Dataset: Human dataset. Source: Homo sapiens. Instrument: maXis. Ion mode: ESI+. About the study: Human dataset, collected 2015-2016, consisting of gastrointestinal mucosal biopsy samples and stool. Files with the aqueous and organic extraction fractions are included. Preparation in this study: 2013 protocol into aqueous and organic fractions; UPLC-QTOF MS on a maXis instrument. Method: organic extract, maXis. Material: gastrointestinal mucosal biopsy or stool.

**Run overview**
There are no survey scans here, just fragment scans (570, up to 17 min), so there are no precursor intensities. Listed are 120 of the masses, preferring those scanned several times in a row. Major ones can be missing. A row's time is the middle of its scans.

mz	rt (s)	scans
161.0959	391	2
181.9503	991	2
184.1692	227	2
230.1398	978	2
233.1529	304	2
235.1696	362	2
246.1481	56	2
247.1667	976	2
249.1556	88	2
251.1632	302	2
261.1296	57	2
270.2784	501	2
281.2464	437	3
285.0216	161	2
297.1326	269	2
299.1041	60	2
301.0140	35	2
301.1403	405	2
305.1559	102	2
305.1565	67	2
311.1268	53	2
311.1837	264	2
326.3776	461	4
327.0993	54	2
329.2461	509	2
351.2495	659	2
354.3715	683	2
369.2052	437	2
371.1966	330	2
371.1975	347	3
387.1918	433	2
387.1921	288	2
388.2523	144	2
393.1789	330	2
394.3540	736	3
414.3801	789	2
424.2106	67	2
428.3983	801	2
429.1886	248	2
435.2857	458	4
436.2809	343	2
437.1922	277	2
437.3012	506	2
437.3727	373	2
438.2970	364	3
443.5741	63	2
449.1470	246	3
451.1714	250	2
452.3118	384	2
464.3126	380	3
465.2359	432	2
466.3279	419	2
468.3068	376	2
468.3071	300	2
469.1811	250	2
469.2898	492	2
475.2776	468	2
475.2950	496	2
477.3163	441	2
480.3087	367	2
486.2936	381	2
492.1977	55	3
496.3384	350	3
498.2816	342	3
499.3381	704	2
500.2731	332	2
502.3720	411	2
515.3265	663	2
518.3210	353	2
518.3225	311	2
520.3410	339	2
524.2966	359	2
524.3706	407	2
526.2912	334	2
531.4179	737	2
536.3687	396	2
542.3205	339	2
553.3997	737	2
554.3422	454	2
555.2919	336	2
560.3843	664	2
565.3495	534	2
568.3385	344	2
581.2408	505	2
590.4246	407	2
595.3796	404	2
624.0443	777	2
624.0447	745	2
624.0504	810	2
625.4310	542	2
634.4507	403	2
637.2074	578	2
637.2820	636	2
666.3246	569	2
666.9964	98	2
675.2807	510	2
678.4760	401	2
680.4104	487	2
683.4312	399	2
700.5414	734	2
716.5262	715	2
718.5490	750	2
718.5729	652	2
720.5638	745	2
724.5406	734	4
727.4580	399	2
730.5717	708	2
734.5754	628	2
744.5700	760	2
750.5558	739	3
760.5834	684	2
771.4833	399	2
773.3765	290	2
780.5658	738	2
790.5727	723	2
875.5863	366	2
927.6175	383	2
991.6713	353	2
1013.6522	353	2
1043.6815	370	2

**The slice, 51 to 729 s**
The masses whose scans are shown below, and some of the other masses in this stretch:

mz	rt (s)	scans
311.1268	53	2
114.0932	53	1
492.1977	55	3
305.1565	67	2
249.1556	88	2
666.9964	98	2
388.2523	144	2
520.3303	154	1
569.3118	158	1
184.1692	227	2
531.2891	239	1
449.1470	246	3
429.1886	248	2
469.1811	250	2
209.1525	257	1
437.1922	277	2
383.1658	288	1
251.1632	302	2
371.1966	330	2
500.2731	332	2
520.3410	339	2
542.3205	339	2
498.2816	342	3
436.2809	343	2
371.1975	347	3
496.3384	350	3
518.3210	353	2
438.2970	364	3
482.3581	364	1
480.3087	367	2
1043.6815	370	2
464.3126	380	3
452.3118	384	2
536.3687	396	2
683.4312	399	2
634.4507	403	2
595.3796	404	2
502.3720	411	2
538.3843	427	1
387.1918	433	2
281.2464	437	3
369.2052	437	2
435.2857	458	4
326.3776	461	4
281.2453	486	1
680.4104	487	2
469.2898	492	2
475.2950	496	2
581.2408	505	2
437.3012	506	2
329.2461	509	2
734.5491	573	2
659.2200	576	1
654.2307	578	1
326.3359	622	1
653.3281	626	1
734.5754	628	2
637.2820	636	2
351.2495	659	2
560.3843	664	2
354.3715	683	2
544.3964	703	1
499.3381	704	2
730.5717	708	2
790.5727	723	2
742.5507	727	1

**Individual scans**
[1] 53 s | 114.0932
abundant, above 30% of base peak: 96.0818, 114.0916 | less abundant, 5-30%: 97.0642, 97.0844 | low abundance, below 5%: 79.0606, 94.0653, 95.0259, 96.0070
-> Ion C6H12NO+, likely [M+H]+ of C6H11NO; structure open.
Fragment ions: 96.0818 = C6H10N+ loss of H2O | 97.0642 = C6H9O+ loss of NH3 | 114.0916 = C6H12NO+ (precursor)

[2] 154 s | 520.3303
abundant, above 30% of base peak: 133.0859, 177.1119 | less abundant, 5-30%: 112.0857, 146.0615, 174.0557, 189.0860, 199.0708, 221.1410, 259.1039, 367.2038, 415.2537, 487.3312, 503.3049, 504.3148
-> Likely undecaethylene glycol, OCCOCCOCCOCCOCCOCCOCCOCCOCCOCCOCCO (C22H46O12, [M+NH4]+). This scan alone may not settle the call.
Fragment ions: 133.0859 = C6H13O3+ from *CCOCCOCCO | 174.0557 = C10H8NO2+ | 177.1119 = C8H17O4+ from *CCOCCOCCOCCO | 415.2537 = C18H39O10+ from *OCCOCCOCCOCCOCCOCCOCCOCCOCCO | 503.3049 = C22H47O12+ loss of NH3
Candidates for C22H46O12 [M+NH4]+, with the chance of each: undecaethylene glycol, OCCOCCOCCOCCOCCOCCOCCOCCOCCOCCOCCO (73%) | none of these (27%)

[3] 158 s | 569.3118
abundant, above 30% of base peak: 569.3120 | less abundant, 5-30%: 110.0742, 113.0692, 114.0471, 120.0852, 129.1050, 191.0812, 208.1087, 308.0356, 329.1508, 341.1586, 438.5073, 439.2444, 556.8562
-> Best ion formula, uncertain: C24H50NaO13+. Another ion of the same compound would help confirm this.

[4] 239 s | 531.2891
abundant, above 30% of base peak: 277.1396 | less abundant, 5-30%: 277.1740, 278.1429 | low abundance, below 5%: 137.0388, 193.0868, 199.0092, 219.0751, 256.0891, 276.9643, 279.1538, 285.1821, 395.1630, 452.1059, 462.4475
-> The ion is C28H44NaO8+. This scan alone may not settle the call.
Fragment ions: 277.1396 = C14H22NaO4+ | 279.1538 = C14H24NaO4+

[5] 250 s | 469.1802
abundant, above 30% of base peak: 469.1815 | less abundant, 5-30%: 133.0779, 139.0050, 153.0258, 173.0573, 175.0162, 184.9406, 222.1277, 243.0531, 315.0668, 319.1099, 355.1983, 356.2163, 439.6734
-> Best ion formula, uncertain: C24H30NaO8+. This scan alone may not settle the call.

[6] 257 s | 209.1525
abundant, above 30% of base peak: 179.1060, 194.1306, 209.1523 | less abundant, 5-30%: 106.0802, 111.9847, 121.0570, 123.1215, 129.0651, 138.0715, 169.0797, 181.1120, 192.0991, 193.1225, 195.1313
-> Best ion formula, uncertain: C13H21O2+.
Fragment ions: 179.1060 = C11H15O2+ loss of C2H6 | 193.1225 = C12H17O2+ loss of CH4 | 209.1523 = C13H21O2+ (precursor)

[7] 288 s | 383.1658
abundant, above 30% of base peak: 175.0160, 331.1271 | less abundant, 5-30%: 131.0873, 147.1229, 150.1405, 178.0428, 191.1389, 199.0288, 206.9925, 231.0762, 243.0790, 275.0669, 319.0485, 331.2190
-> By mass alone: 147.1229 C5H15N4O+. No formula scored well. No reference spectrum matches.

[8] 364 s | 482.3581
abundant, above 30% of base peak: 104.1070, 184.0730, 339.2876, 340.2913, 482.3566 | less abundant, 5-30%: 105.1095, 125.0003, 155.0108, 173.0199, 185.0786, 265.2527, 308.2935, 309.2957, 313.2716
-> Likely the lipid LPC O-16:0 (C24H52NO6P, [M+H]+).
Fragment ions: 104.1070 = C5H14NO+ | 125.0003 = C2H6O4P+ | 155.0108 = C3H8O5P+ | 173.0199 = C3H10O6P+ | 184.0730 = C5H15NO4P+ | 265.2527 = C18H33O+ | 313.2716 = C19H37O3+ | 339.2876 = C21H39O3+ | 482.3566 = C24H53NO6P+ (precursor)

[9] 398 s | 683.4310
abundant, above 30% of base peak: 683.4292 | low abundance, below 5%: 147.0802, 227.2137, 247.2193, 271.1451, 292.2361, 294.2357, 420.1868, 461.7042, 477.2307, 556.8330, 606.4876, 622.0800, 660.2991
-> The ion is C35H64NaO11+. Another ion of the same compound would help confirm this.

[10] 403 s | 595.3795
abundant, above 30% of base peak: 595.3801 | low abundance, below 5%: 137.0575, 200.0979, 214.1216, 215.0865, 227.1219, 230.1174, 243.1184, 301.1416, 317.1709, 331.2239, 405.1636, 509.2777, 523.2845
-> Best ion formula, uncertain: C31H56NaO9+. Another ion of the same compound would help confirm this.

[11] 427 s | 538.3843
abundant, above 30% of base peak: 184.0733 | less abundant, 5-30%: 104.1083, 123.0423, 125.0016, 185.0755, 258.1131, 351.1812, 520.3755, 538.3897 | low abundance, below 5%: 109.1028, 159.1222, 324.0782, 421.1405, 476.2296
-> Ion C27H57NO7P+, likely [M+H]+ of C27H56NO7P; structure open.
Fragment ions: 184.0733 = C5H15NO4P+ | 520.3755 = C27H55NO6P+ loss of H2O | 538.3897 = C27H57NO7P+ (precursor)

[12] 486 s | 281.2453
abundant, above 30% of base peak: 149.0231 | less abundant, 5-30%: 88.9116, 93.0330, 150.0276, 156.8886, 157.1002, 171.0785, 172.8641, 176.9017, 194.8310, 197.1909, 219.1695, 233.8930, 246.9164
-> No formula scored well. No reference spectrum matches.

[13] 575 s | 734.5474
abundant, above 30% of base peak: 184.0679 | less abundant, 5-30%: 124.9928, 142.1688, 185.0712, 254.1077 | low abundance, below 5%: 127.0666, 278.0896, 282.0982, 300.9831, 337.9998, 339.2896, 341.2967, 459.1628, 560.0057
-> Best ion formula, uncertain: C43H77NO6P+. Some main peaks are unassigned, so the spectrum may be mixed.

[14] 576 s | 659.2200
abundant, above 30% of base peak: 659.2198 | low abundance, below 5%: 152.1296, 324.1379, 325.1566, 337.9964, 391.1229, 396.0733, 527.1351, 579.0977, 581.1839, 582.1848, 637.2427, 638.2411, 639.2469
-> No formula scored well. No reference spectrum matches.

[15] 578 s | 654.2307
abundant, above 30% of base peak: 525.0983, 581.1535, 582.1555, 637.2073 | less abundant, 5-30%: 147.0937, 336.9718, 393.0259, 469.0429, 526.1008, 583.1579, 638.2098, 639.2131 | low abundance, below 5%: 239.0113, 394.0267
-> Neutral losses: NH3 to 637.2073. Ranked ion formulas (unconfirmed): C29H37FN3O13+, score 0.15. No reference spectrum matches.

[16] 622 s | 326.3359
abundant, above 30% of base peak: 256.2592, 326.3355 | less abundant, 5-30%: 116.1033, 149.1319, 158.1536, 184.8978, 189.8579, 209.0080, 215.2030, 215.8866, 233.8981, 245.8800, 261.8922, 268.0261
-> No formula scored well. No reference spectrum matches.

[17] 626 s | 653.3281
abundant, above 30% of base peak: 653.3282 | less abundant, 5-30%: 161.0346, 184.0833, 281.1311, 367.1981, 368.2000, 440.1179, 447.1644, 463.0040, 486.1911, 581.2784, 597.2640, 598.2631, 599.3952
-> Ion C33H50N4NaO6S+, likely [M+Na]+ of C33H50N4O6S; structure open. This scan alone may not settle the call.
Fragment ions: 184.0833 = C9H11N3Na+ | 653.3282 = C33H50N4NaO6S+ (precursor)
Candidates for C33H50N4O6S [M+Na]+, with the chance of each: Remikiren, CC(C)(C)S(=O)(=O)CC(Cc1ccccc1)C(=O)NC(Cc1cnc[nH]1)C(=O)NC(CC1CCCCC1)C(O)C(O)C1CC1 (33%) | none of these (67%)

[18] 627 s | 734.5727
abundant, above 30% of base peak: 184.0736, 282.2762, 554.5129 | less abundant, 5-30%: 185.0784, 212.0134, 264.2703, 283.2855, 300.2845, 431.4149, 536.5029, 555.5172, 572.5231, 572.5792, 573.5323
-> Neutral losses: C6H10O5 to 572.5231, C6H12O6 to 554.5129. No formula scored well. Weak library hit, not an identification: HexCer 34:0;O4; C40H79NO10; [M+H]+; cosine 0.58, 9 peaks. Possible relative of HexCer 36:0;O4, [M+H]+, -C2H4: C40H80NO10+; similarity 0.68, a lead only.

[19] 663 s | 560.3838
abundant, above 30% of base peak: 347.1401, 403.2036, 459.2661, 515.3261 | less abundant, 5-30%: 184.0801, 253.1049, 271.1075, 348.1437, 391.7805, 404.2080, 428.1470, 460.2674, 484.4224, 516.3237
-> Neutral losses: C2H7N to 515.3261. Ranked ion formulas (unconfirmed): C35H50N3O3+, score 0.08. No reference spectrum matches.

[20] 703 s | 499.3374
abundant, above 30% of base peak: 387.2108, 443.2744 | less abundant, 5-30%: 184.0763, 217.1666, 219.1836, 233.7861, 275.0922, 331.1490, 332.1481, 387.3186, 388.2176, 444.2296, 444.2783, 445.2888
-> Best ion formula, uncertain: C31H47O5+. This scan alone may not settle the call. Some main peaks are unassigned, so the spectrum may be mixed.

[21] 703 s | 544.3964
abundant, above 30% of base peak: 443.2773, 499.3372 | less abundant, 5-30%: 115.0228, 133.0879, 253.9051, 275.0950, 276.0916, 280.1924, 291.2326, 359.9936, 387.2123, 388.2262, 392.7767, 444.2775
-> Neutral losses: C2H7N to 499.3372. Ranked ion formulas (unconfirmed): C33H54NO5+, score 0.27. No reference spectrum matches.

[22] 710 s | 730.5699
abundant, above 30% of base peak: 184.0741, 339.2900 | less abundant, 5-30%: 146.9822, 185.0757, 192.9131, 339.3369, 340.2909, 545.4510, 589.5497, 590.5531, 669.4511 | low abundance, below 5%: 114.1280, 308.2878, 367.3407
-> Best ion formula, uncertain: C41H81NO7P+.
Fragment ions: 114.1280 = C7H16N+ | 339.2900 = C21H39O3+ | 589.5497 = C39H73O3+

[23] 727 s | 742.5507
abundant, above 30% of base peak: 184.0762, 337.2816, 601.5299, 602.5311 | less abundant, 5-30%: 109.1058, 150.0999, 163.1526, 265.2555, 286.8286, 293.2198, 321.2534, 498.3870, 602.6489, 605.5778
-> Neutral losses: C2H8NO4P to 601.5299. No formula scored well. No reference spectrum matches.

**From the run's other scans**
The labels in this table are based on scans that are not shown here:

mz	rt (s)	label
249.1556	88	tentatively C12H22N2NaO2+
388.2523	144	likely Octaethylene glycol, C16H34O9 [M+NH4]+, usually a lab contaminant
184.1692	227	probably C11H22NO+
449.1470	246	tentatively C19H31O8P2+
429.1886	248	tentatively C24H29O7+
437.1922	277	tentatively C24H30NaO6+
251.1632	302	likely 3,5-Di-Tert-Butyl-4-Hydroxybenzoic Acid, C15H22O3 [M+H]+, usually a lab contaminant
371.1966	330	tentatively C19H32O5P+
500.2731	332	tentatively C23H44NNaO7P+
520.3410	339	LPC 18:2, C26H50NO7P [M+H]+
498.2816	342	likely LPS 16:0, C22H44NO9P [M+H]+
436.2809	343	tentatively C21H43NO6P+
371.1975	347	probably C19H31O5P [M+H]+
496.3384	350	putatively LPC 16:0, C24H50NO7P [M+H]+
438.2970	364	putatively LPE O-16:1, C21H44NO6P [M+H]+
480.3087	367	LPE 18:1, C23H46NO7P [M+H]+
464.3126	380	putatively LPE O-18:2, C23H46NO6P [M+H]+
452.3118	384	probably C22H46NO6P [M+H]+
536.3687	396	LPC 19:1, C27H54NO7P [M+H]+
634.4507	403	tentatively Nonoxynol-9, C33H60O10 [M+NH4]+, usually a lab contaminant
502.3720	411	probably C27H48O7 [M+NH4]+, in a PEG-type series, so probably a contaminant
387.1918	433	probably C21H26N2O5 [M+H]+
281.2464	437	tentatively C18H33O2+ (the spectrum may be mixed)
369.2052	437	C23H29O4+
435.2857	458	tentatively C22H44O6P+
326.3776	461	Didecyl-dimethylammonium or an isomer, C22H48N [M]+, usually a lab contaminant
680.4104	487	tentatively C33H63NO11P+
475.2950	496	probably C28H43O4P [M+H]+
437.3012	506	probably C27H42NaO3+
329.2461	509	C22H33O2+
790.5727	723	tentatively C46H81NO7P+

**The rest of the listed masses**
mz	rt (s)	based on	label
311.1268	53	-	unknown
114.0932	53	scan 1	probably C6H11NO [M+H]+
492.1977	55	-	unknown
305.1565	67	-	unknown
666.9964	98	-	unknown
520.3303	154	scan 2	likely undecaethylene glycol, C22H46O12 [M+NH4]+, usually a lab contaminant
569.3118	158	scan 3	tentatively C24H50NaO13+
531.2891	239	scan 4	probably C28H44NaO8+
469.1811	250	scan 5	tentatively C24H30NaO8+
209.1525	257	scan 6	tentatively C13H21O2+
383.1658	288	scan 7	unknown
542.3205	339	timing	probably [M+Na]+ of the molecule that gives 520.3410 (LPC 18:2)
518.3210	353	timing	probably [M+Na]+ of the molecule that gives 496.3384 (putatively LPC 16:0)
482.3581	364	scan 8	likely LPC O-16:0, C24H52NO6P [M+H]+
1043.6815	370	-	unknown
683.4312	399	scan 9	probably C35H64NaO11+, in a PEG-type series, so probably a contaminant
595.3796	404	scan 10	tentatively C31H56NaO9+, in a PEG-type series, so probably a contaminant
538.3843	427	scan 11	probably C27H56NO7P [M+H]+
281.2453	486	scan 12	unknown
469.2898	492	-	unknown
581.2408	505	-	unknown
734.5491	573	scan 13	tentatively C43H77NO6P+ (the spectrum may be mixed)
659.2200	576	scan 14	unknown
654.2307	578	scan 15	unknown
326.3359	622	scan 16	unknown
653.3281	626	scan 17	probably C33H50N4O6S [M+Na]+
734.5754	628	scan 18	unknown
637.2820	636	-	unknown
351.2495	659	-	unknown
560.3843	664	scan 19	unknown
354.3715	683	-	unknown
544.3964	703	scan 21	unknown
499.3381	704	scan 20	tentatively C31H47O5+ (the spectrum may be mixed)
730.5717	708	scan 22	tentatively C41H81NO7P+
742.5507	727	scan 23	unknown

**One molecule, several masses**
- At 339 s, 2 masses probably come from one molecule, LPC 18:2 (C26H50NO7P): 520.3410 [M+H]+ and 542.3205 [M+Na]+.
- At 350 s, 2 masses probably come from one molecule, putatively LPC 16:0 (C24H50NO7P): 496.3384 [M+H]+ and 518.3210 [M+Na]+.